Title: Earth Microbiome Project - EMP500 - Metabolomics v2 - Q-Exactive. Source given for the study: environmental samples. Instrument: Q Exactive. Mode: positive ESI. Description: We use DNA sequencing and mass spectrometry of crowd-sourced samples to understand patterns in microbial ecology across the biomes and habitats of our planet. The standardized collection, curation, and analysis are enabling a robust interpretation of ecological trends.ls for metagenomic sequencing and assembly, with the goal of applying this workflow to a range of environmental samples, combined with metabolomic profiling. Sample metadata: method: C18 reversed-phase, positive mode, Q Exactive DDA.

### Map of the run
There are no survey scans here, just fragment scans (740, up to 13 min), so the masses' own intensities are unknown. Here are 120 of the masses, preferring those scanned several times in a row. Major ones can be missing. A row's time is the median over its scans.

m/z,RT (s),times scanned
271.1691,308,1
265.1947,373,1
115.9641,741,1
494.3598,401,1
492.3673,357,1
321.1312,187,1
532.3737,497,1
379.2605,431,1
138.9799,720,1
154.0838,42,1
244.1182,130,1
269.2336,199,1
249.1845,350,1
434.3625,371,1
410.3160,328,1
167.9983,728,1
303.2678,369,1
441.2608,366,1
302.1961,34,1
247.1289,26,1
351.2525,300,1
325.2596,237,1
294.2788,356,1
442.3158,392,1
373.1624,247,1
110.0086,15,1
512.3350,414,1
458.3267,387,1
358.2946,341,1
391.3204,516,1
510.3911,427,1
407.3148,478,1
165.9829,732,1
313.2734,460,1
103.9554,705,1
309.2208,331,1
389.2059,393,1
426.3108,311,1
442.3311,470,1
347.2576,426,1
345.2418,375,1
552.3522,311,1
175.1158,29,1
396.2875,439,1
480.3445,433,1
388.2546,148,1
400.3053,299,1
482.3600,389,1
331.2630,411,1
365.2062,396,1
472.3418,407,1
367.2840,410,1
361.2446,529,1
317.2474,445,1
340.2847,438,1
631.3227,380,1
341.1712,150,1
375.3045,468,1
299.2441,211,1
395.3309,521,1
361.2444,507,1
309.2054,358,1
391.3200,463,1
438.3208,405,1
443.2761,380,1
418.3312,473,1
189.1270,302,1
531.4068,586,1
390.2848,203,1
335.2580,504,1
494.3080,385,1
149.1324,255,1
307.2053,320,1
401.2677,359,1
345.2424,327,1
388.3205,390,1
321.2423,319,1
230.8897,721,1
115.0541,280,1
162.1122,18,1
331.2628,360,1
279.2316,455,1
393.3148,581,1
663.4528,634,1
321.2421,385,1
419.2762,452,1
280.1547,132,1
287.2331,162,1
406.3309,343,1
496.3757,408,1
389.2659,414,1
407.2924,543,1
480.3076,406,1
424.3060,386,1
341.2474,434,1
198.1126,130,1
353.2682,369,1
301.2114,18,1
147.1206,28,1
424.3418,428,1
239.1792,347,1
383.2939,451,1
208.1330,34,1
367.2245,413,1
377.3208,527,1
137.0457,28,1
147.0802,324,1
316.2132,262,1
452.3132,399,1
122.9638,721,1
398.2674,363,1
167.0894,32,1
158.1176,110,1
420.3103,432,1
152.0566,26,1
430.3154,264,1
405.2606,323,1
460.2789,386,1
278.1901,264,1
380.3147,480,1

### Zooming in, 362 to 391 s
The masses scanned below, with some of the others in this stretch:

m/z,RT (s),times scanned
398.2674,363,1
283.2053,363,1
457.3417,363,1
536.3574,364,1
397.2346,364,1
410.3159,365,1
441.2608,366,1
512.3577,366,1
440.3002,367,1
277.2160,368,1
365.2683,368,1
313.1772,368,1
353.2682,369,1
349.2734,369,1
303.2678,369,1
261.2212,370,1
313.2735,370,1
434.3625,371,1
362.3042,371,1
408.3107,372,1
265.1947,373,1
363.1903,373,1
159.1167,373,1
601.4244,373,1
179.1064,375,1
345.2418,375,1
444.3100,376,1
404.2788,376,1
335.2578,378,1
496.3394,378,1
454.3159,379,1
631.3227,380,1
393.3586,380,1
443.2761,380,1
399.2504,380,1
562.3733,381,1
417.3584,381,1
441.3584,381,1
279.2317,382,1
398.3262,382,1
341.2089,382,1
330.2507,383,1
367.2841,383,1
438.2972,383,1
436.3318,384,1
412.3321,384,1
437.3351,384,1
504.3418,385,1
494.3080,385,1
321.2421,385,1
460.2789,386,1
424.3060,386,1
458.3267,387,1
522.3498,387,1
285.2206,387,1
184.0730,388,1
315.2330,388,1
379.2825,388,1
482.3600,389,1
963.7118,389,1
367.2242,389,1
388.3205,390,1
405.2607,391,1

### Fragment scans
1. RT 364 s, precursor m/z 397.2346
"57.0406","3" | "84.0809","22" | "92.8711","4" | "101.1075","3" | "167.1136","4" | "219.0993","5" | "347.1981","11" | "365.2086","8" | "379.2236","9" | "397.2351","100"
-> C21H29N6O2+; most likely C21H28N6O2 as [M+H]+. No structure assigned. Confidence 0.71.
Assigned peaks:
  397.2351: precursor
  379.2236: C21H27N6O+
  365.2086: C20H25N6O+
  347.1981: C20H23N6+
  219.0993: C9H11N6O+
  101.1075: C5H13N2+
  84.0809: C5H10N+

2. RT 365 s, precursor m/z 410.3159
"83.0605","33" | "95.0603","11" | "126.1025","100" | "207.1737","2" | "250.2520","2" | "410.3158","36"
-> Tentative composition C26H40N3O+. Confidence 0.70.
Assigned peaks:
  410.3158: precursor
  126.1025: C6H12N3+
  95.0603: C5H7N2+
  83.0605: C4H7N2+

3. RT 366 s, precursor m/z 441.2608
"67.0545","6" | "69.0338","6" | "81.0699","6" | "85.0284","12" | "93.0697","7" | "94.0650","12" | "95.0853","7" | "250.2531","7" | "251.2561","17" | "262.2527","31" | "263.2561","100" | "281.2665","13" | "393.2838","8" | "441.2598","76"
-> Tentative composition C20H42O8P+. The call may need more than this one scan.

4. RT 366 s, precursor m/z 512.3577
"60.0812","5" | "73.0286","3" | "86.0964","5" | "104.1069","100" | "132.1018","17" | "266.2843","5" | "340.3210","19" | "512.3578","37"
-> Likely LDGCC 18:3, CCC=CCC=CCC=CCCCCCCCC(=O)OCC(O)COC(OCC[N+](C)(C)C)C(=O)[O-] or a close isomer (C28H49NO7, [M+H]+). This scan alone may not settle the call. Confidence 0.74.
Assigned peaks:
  512.3578: precursor
  340.3210: C21H42NO2+
  266.2843: C18H36N+
  132.1018: C6H14NO2+
  104.1069: C5H14NO+
  86.0964: C5H12N+
  60.0812: C3H10N+
Possible structures for C28H49NO7 [M+H]+ (probability):
  LDGCC 18:3, CCC=CCC=CCC=CCCCCCCCC(=O)OCC(O)COC(OCC[N+](C)(C)C)C(=O)[O-], p=0.33
  other, p=0.67

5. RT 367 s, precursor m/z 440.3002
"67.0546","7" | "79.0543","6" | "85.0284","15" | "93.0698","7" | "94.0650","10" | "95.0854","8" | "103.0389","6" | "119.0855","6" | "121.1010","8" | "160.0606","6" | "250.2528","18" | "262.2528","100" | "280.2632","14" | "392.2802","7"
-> Tentative composition C24H42NO6+. Confidence 0.54.
Assigned peaks:
  392.2802: C23H38NO4+
  280.2632: C18H34NO+
  262.2528: C18H32N+
  250.2528: C17H32N+
  160.0606: C6H10NO4+
  121.1010: C9H13+
  119.0855: C9H11+
  103.0389: C4H7O3+
  95.0854: C7H11+
  94.0650: C6H8N+
  93.0698: C7H9+
  85.0284: C4H5O2+
  79.0543: C6H7+
  67.0546: C5H7+

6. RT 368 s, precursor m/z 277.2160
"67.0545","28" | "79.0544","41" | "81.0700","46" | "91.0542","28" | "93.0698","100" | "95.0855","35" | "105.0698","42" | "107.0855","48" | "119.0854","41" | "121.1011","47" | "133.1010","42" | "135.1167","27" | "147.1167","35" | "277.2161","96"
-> Composition C18H29O2+; not identified further. Confidence 1.00.
Assigned peaks:
  277.2161: precursor
  147.1167: C11H15+
  135.1167: C10H15+
  133.1010: C10H13+
  121.1011: C9H13+
  119.0854: C9H11+
  107.0855: C8H11+
  105.0698: C8H9+
  95.0855: C7H11+
  93.0698: C7H9+
  91.0542: C7H7+
  81.0700: C6H9+
  79.0544: C6H7+
  67.0545: C5H7+

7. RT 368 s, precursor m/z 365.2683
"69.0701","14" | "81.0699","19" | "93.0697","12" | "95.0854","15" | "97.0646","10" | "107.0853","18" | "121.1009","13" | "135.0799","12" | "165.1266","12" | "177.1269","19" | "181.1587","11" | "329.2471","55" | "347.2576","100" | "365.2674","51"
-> C22H37O4+; most likely C22H36O4 as [M+H]+. No structure assigned. Confidence 0.79.
Assigned peaks:
  365.2674: precursor
  347.2576: C22H35O3+
  329.2471: C22H33O2+
  181.1587: C12H21O+
  177.1269: C12H17O+
  165.1266: C11H17O+
  135.0799: C9H11O+
  121.1009: C9H13+
  107.0853: C8H11+
  97.0646: C6H9O+
  95.0854: C7H11+
  93.0697: C7H9+
  81.0699: C6H9+
  69.0701: C5H9+

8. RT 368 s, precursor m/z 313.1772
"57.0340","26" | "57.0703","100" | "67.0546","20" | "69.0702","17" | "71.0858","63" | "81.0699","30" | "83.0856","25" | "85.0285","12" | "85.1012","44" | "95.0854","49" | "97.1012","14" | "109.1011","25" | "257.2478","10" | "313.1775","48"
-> Composition C18H26NaO3+; not identified further. This ion alone may not settle the call. Confidence 0.92.
Assigned peaks:
  313.1775: precursor
  109.1011: C8H13+
  97.1012: C7H13+
  95.0854: C7H11+
  85.1012: C6H13+
  85.0285: C4H5O2+
  83.0856: C6H11+
  81.0699: C6H9+
  71.0858: C5H11+
  69.0702: C5H9+
  67.0546: C5H7+
  57.0703: C4H9+
  57.0340: C3H5O+

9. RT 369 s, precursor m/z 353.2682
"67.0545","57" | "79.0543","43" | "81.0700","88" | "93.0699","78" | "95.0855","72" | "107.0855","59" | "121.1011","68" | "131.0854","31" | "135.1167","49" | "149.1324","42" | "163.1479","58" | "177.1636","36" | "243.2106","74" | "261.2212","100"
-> Likely the lipid MG 18:3 (C21H36O4, [M+H]+). Confidence 0.71.
Assigned peaks:
  261.2212: C18H29O+
  243.2106: C18H27+
  177.1636: C13H21+
  163.1479: C12H19+
  149.1324: C11H17+
  135.1167: C10H15+
  131.0854: C10H11+
  121.1011: C9H13+
  107.0855: C8H11+
  95.0855: C7H11+
  93.0699: C7H9+
  81.0700: C6H9+
  79.0543: C6H7+
  67.0545: C5H7+

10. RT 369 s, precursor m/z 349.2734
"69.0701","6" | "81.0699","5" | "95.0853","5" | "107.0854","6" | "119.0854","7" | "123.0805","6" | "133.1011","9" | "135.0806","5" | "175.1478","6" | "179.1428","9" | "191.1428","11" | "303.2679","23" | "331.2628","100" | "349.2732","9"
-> Composition C22H37O3+; not identified further. Confidence 1.00.
Assigned peaks:
  349.2732: precursor
  331.2628: C22H35O2+
  303.2679: C21H35O+
  191.1428: C13H19O+
  179.1428: C12H19O+
  175.1478: C13H19+
  135.0806: C9H11O+
  133.1011: C10H13+
  123.0805: C8H11O+
  119.0854: C9H11+
  107.0854: C8H11+
  95.0853: C7H11+
  81.0699: C6H9+
  69.0701: C5H9+
Possible structures for C22H36O3 [M+H]+ (probability):
  CC=Cc1oc(CCCCCCCCCCCCC(=O)O)c(C)c1C (in silico), p=0.06
  CCCC=Cc1oc(CCCCCCCCCCC(=O)O)c(C)c1C, p=0.06
  other, p=0.88

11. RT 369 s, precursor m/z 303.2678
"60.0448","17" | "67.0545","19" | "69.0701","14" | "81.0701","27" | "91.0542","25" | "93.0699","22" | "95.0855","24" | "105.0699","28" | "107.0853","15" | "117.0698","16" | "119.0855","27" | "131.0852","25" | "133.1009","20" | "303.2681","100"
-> Composition C21H35O+; not identified further. Confidence 0.99.
Assigned peaks:
  303.2681: precursor
  133.1009: C10H13+
  131.0852: C10H11+
  119.0855: C9H11+
  117.0698: C9H9+
  107.0853: C8H11+
  105.0699: C8H9+
  95.0855: C7H11+
  93.0699: C7H9+
  91.0542: C7H7+
  81.0701: C6H9+
  69.0701: C5H9+
  67.0545: C5H7+

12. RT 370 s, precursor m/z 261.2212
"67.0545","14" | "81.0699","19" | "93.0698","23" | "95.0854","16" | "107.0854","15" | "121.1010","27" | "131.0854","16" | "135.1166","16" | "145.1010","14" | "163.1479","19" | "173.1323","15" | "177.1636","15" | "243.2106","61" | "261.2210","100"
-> Composition C18H29O+; not identified further. Confidence 1.00.
Assigned peaks:
  261.2210: precursor
  243.2106: C18H27+
  177.1636: C13H21+
  173.1323: C13H17+
  163.1479: C12H19+
  145.1010: C11H13+
  135.1166: C10H15+
  131.0854: C10H11+
  121.1010: C9H13+
  107.0854: C8H11+
  95.0854: C7H11+
  93.0698: C7H9+
  81.0699: C6H9+
  67.0545: C5H7+

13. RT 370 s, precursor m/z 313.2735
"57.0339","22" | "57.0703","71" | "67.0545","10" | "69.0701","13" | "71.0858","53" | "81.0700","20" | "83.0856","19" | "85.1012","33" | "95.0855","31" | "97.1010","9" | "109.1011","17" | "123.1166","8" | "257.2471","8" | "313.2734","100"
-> Composition C19H37O3+; not identified further. Confidence 1.00. Likely class: Glycerolipids.
Assigned peaks:
  313.2734: precursor
  257.2471: C16H33O2+
  123.1166: C9H15+
  109.1011: C8H13+
  97.1010: C7H13+
  95.0855: C7H11+
  85.1012: C6H13+
  83.0856: C6H11+
  81.0700: C6H9+
  71.0858: C5H11+
  69.0701: C5H9+
  67.0545: C5H7+
  57.0703: C4H9+
  57.0339: C3H5O+

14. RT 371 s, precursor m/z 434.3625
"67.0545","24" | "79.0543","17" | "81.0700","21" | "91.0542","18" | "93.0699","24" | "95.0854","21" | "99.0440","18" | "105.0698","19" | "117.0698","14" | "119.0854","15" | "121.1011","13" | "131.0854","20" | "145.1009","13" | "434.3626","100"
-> C27H48NO3+; most likely C27H48NO3 as [M]+. No structure assigned. Confidence 0.76.
Assigned peaks:
  434.3626: precursor
  145.1009: C11H13+
  131.0854: C10H11+
  121.1011: C9H13+
  119.0854: C9H11+
  117.0698: C9H9+
  105.0698: C8H9+
  99.0440: C5H7O2+
  95.0854: C7H11+
  93.0699: C7H9+
  91.0542: C7H7+
  81.0700: C6H9+
  79.0543: C6H7+
  67.0545: C5H7+

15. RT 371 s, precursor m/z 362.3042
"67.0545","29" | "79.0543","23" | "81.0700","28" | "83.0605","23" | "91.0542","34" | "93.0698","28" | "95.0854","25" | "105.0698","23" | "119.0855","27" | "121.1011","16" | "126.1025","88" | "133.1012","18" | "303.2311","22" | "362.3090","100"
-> Mass differences fit C3H9N to 303.2311. Low-mass fragments fit 133.1012 C10H13+, 126.1025 C6H12N3+, 121.1011 C9H13+, 119.0855 C9H11+, 105.0698 C8H9+, 95.0854 C7H11+, 93.0698 C7H9+, 91.0542 C7H7+, 83.0605 C4H7N2+, 81.0700 C6H9+, 79.0543 C6H7+, 67.0545 C5H7+.

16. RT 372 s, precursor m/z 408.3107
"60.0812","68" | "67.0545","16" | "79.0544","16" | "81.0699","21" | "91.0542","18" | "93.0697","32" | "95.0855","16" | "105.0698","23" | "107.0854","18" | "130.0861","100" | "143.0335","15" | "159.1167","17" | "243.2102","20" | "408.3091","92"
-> Composition C24H42NO4+; not identified further. Confidence 0.99.
Assigned peaks:
  408.3091: precursor
  243.2102: C18H27+
  159.1167: C12H15+
  143.0335: C6H7O4+
  130.0861: C6H12NO2+
  107.0854: C8H11+
  105.0698: C8H9+
  95.0855: C7H11+
  93.0697: C7H9+
  91.0542: C7H7+
  81.0699: C6H9+
  79.0544: C6H7+
  67.0545: C5H7+
  60.0812: C3H10N+

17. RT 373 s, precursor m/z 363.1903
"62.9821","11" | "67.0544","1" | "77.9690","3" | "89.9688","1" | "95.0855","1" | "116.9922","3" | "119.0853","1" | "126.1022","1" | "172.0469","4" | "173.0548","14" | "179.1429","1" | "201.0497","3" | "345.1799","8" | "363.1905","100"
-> Mass differences fit H2O to 345.1799. Low-mass fragments fit 126.1022 C6H12N3+, 95.0855 C7H11+, 67.0544 C5H7+.

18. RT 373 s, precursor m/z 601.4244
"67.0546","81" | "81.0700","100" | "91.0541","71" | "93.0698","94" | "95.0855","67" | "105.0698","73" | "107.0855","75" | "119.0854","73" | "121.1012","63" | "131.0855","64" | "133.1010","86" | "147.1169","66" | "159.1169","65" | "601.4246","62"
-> Composition C40H57O4+; not identified further. Confidence 0.95.
Assigned peaks:
  601.4246: precursor
  159.1169: C12H15+
  147.1169: C11H15+
  133.1010: C10H13+
  131.0855: C10H11+
  121.1012: C9H13+
  119.0854: C9H11+
  107.0855: C8H11+
  105.0698: C8H9+
  95.0855: C7H11+
  93.0698: C7H9+
  91.0541: C7H7+
  81.0700: C6H9+
  67.0546: C5H7+

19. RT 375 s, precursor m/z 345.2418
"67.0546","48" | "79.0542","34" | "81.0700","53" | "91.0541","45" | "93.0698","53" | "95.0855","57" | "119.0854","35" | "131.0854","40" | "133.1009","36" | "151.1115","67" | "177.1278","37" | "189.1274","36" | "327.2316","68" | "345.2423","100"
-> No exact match. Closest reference: FA 20:4;O ([M+H-H2O]+ 303.2319), shifted by +42.0106 (+C2H2O). That gives C22H33O3+. The formula is firmer than the structure.
Assigned peaks:
  345.2423: precursor
  327.2316: C22H31O2+
  189.1274: C13H17O+
  177.1278: C12H17O+
  151.1115: C10H15O+
  133.1009: C10H13+
  131.0854: C10H11+
  119.0854: C9H11+
  95.0855: C7H11+
  93.0698: C7H9+
  91.0541: C7H7+
  81.0700: C6H9+
  79.0542: C6H7+
  67.0546: C5H7+

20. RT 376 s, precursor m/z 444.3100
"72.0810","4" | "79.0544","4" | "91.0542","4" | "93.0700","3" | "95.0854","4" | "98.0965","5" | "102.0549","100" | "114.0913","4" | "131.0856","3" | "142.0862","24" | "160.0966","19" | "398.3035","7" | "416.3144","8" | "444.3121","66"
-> Composition C27H42NO4+; not identified further. Confidence 0.90.
Assigned peaks:
  444.3121: precursor
  416.3144: C26H42NO3+
  160.0966: C7H14NO3+
  142.0862: C7H12NO2+
  114.0913: C6H12NO+
  102.0549: C4H8NO2+
  98.0965: C6H12N+
  79.0544: C6H7+
  72.0810: C4H10N+

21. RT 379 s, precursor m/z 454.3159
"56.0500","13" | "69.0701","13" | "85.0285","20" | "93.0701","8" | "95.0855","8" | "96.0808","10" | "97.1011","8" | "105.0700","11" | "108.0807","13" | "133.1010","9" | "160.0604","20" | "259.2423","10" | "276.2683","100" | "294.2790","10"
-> Tentative composition C25H44NO6+. Confidence 0.55.
Assigned peaks:
  294.2790: C19H36NO+
  276.2683: C19H34N+
  259.2423: C19H31+
  160.0604: C6H10NO4+
  133.1010: C10H13+
  108.0807: C7H10N+
  105.0700: C8H9+
  97.1011: C7H13+
  96.0808: C6H10N+
  95.0855: C7H11+
  93.0701: C7H9+
  85.0285: C4H5O2+
  69.0701: C5H9+
  56.0500: C3H6N+

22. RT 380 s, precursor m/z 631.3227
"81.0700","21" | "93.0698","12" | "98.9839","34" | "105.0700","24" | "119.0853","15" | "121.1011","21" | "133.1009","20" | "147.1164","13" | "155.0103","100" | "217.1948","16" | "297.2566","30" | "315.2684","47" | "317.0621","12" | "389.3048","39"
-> A weak lead: LPI 22:4, C31H53O12P, [M+H-H2O]+. Confidence 0.64.
Assigned peaks:
  389.3048: C25H41O3+
  317.0621: C9H18O10P+
  315.2684: C22H35O+
  297.2566: C22H33+
  217.1948: C16H25+
  155.0103: C3H8O5P+
  147.1164: C11H15+
  133.1009: C10H13+
  121.1011: C9H13+
  119.0853: C9H11+
  105.0700: C8H9+
  98.9839: H4O4P+
  93.0698: C7H9+
  81.0700: C6H9+

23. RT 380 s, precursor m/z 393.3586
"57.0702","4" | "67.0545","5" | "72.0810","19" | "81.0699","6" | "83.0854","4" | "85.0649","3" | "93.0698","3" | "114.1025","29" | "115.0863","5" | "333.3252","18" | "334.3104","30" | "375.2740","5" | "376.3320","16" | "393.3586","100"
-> C23H45N4O+; most likely C23H44N4O as [M+H]+. No structure assigned. Confidence 0.89.
Assigned peaks:
  393.3586: precursor
  376.3320: C23H42N3O+
  334.3104: C22H40NO+
  333.3252: C22H41N2+
  115.0863: C5H11N2O+
  114.1025: C5H12N3+
  93.0698: C7H9+
  85.0649: C5H9O+
  83.0854: C6H11+
  81.0699: C6H9+
  72.0810: C4H10N+
  67.0545: C5H7+
  57.0702: C4H9+

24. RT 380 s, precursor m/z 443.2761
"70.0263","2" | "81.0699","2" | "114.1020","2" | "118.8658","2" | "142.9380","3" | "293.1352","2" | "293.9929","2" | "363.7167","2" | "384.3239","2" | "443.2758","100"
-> Tentative composition C25H40NaO5+. This scan alone may not settle the call.

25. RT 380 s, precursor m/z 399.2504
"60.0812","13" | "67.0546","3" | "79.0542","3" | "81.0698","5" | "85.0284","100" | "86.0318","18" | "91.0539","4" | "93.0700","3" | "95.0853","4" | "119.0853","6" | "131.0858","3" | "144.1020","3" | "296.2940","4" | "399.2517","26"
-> [M+H]+ of C18H39O7P, probably Tri(butoxyethyl)phosphate, CCCCOCCOP(=O)(OCCOCCCC)OCCOCCCC. Confidence 0.86. Likely class: Organic phosphoric acids and derivatives. This scan alone may not settle the call.
Assigned peaks:
  399.2517: precursor
  119.0853: C9H11+
  95.0853: C7H11+
  85.0284: C4H5O2+
  81.0698: C6H9+
Possible structures for C18H39O7P [M+H]+ (probability):
  Tri(butoxyethyl)phosphate, CCCCOCCOP(=O)(OCCOCCCC)OCCOCCCC, p=0.86
  other, p=0.14

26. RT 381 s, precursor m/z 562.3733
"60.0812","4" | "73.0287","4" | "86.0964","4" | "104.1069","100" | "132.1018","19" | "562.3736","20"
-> [M+H]+ of C32H51NO7; a weak lead is LDGCC 22:6, CCC=CCC=CCC=CCC=CCC=CCC=CCCC(=O)OCC(O)COC(OCC[N+](C)(C)C)C(=O)[O-] or something close to it. Confidence 0.66. Likely class: Glycerolipids.
Assigned peaks:
  562.3736: precursor
  132.1018: C6H14NO2+
  104.1069: C5H14NO+
  60.0812: C3H10N+

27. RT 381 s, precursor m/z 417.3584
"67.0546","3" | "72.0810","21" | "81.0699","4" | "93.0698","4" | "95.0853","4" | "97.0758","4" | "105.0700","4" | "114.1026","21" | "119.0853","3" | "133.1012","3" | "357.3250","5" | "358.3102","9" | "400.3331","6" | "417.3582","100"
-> C25H45N4O+; most likely C25H44N4O as [M+H]+. No structure assigned. Confidence 0.92.
Assigned peaks:
  417.3582: precursor
  400.3331: C25H42N3O+
  358.3102: C24H40NO+
  133.1012: C10H13+
  119.0853: C9H11+
  114.1026: C5H12N3+
  105.0700: C8H9+
  97.0758: C5H9N2+
  95.0853: C7H11+
  93.0698: C7H9+
  81.0699: C6H9+
  72.0810: C4H10N+
  67.0546: C5H7+

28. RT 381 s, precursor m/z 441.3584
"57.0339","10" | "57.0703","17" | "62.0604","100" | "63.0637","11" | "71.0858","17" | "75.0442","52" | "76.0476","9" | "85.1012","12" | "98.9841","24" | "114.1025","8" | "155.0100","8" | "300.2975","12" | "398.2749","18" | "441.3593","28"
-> C27H45N4O+; most likely C27H44N4O as [M+H]+. No structure assigned. This scan alone may not settle the call. Confidence 0.85.
Assigned peaks:
  441.3593: precursor
  114.1025: C5H12N3+
  85.1012: C6H13+
  71.0858: C5H11+
  62.0604: C2H8NO+
  57.0703: C4H9+
  57.0339: C3H5O+

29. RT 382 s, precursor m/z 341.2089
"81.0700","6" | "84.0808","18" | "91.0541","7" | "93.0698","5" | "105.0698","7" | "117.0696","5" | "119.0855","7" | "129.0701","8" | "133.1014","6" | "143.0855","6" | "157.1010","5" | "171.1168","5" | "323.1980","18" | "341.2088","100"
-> Mass differences fit H2O to 323.1980. Low-mass fragments fit 171.1168 C13H15+, 157.1010 C12H13+, 143.0855 C11H11+, 133.1014 C10H13+, 129.0701 C10H9+, 119.0855 C9H11+, 117.0696 C9H9+, 105.0698 C8H9+, 93.0698 C7H9+, 91.0541 C7H7+, 84.0808 C5H10N+, 81.0700 C6H9+.

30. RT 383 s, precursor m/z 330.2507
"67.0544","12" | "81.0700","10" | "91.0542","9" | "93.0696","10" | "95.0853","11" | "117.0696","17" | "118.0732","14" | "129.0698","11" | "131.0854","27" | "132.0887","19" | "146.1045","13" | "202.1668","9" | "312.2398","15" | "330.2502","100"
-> Tentative composition C22H33O2+. What was isolated is the M+1 isotope of that ion. Confidence 0.76.

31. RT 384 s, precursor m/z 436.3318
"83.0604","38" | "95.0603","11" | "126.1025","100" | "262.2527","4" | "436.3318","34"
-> Composition C28H42N3O+; not identified further. Confidence 0.90.
Assigned peaks:
  436.3318: precursor
  126.1025: C6H12N3+
  95.0603: C5H7N2+
  83.0604: C4H7N2+
Possible structures for C28H41N3O [M+H]+ (probability):
  CC1=C2CC3C(CCC4Cc5[nH]ncc5CC43C)C2CCC12OC1CC(C)CNC1C2C, p=0.12
  CC1=C2CC3C(CCC4c5cn[nH]c5CCC43C)C2CCC12OC1CC(C)CNC1C2C, p=0.03
  other, p=0.85

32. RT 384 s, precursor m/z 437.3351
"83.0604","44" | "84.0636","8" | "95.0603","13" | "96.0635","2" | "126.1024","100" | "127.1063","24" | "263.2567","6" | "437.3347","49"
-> Tentative composition C28H42N3O+. What was isolated is the M+1 isotope of that ion. Confidence 0.88.

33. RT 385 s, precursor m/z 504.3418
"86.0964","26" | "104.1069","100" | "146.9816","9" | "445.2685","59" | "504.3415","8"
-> A weak lead: LPC O-16:0, C24H52NO6P, [M+Na]+. Confidence 0.64.
Assigned peaks:
  504.3415: precursor
  445.2685: C21H43NaO6P+
  146.9816: C2H5NaO4P+
  104.1069: C5H14NO+
  86.0964: C5H12N+

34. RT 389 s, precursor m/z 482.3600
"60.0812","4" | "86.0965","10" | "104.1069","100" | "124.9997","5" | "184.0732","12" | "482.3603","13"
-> Appears at about the same time as scan 33, and the two masses fit one molecule, C24H52NO6P, as [M+Na]+ there and [M+H]+ here. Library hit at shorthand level: LPC O-16:0 | C24H52NO6P | [M+H]+.
Assigned peaks:
  482.3603: precursor
  184.0732: C5H15NO4P+
  124.9997: C2H6O4P+
  104.1069: C5H14NO+
  86.0965: C5H12N+
  60.0812: C3H10N+

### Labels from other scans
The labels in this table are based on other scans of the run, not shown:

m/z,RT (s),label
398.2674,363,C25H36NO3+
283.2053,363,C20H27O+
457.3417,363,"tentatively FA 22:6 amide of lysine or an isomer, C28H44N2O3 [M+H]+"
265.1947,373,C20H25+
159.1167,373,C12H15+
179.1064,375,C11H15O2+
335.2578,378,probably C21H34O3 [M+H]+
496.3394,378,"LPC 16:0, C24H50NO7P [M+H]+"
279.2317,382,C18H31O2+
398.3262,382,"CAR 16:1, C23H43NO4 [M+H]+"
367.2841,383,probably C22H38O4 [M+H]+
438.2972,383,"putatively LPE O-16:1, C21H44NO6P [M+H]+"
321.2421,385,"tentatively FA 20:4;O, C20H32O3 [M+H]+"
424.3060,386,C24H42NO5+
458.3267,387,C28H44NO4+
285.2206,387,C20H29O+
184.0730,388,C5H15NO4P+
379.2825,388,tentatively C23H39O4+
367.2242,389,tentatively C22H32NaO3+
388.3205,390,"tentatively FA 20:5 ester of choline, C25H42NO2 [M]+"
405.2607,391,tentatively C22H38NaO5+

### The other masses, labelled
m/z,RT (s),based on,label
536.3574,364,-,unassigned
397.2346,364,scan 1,probably C21H28N6O2 [M+H]+
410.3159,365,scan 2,tentatively C26H40N3O+
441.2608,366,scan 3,tentatively C20H42O8P+
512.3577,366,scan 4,"likely LDGCC 18:3 or an isomer, C28H49NO7 [M+H]+"
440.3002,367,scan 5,tentatively C24H42NO6+
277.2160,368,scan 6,C18H29O2+
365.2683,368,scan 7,probably C22H36O4 [M+H]+
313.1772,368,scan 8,probably C18H26NaO3+
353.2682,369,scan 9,"likely MG 18:3, C21H36O4 [M+H]+"
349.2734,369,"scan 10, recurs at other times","C22H37O3+ (perhaps background, or a peak's tail)"
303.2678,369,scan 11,C21H35O+
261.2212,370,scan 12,C18H29O+
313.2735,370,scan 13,C19H37O3+
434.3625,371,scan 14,probably C27H48NO3 [M]+
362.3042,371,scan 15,unassigned
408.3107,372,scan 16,C24H42NO4+
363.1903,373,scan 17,unassigned
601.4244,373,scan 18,C40H57O4+
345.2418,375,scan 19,C22H33O3+
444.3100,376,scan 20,C27H42NO4+
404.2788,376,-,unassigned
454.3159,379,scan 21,tentatively C25H44NO6+
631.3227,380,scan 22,"tentatively LPI 22:4, C31H53O12P [M+H-H2O]+"
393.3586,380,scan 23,probably C23H44N4O [M+H]+
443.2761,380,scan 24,tentatively C25H40NaO5+
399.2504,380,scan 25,"likely Tri(butoxyethyl)phosphate, C18H39O7P [M+H]+, usually a lab contaminant"
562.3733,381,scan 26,"tentatively LDGCC 22:6 or an isomer, C32H51NO7 [M+H]+"
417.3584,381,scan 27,probably C25H44N4O [M+H]+
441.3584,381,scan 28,probably C27H44N4O [M+H]+
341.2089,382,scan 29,unassigned
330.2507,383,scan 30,perhaps an isotope peak of C22H33O2+
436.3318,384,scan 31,C28H42N3O+
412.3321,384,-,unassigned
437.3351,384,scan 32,perhaps an isotope peak of C28H42N3O+
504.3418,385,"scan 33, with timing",probably [M+Na]+ of the molecule that gives 482.3600 (putatively LPC O-16:0)
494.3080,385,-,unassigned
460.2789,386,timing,probably [M+Na]+ of the molecule that gives 438.2972 (putatively LPE O-16:1)
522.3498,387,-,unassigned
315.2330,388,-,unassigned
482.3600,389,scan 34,"putatively LPC O-16:0, C24H52NO6P [M+H]+"
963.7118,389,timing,probably [2M+H]+ of the molecule that gives 482.3600 (putatively LPC O-16:0)

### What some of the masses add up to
- At 383 s, 2 masses probably come from one molecule, putatively LPE O-16:1 (C21H44NO6P): 438.2972 [M+H]+ and 460.2789 [M+Na]+.
- At 389 s, 3 masses probably come from one molecule, putatively LPC O-16:0 (C24H52NO6P): 482.3600 [M+H]+, 504.3418 [M+Na]+ and 963.7118 [2M+H]+.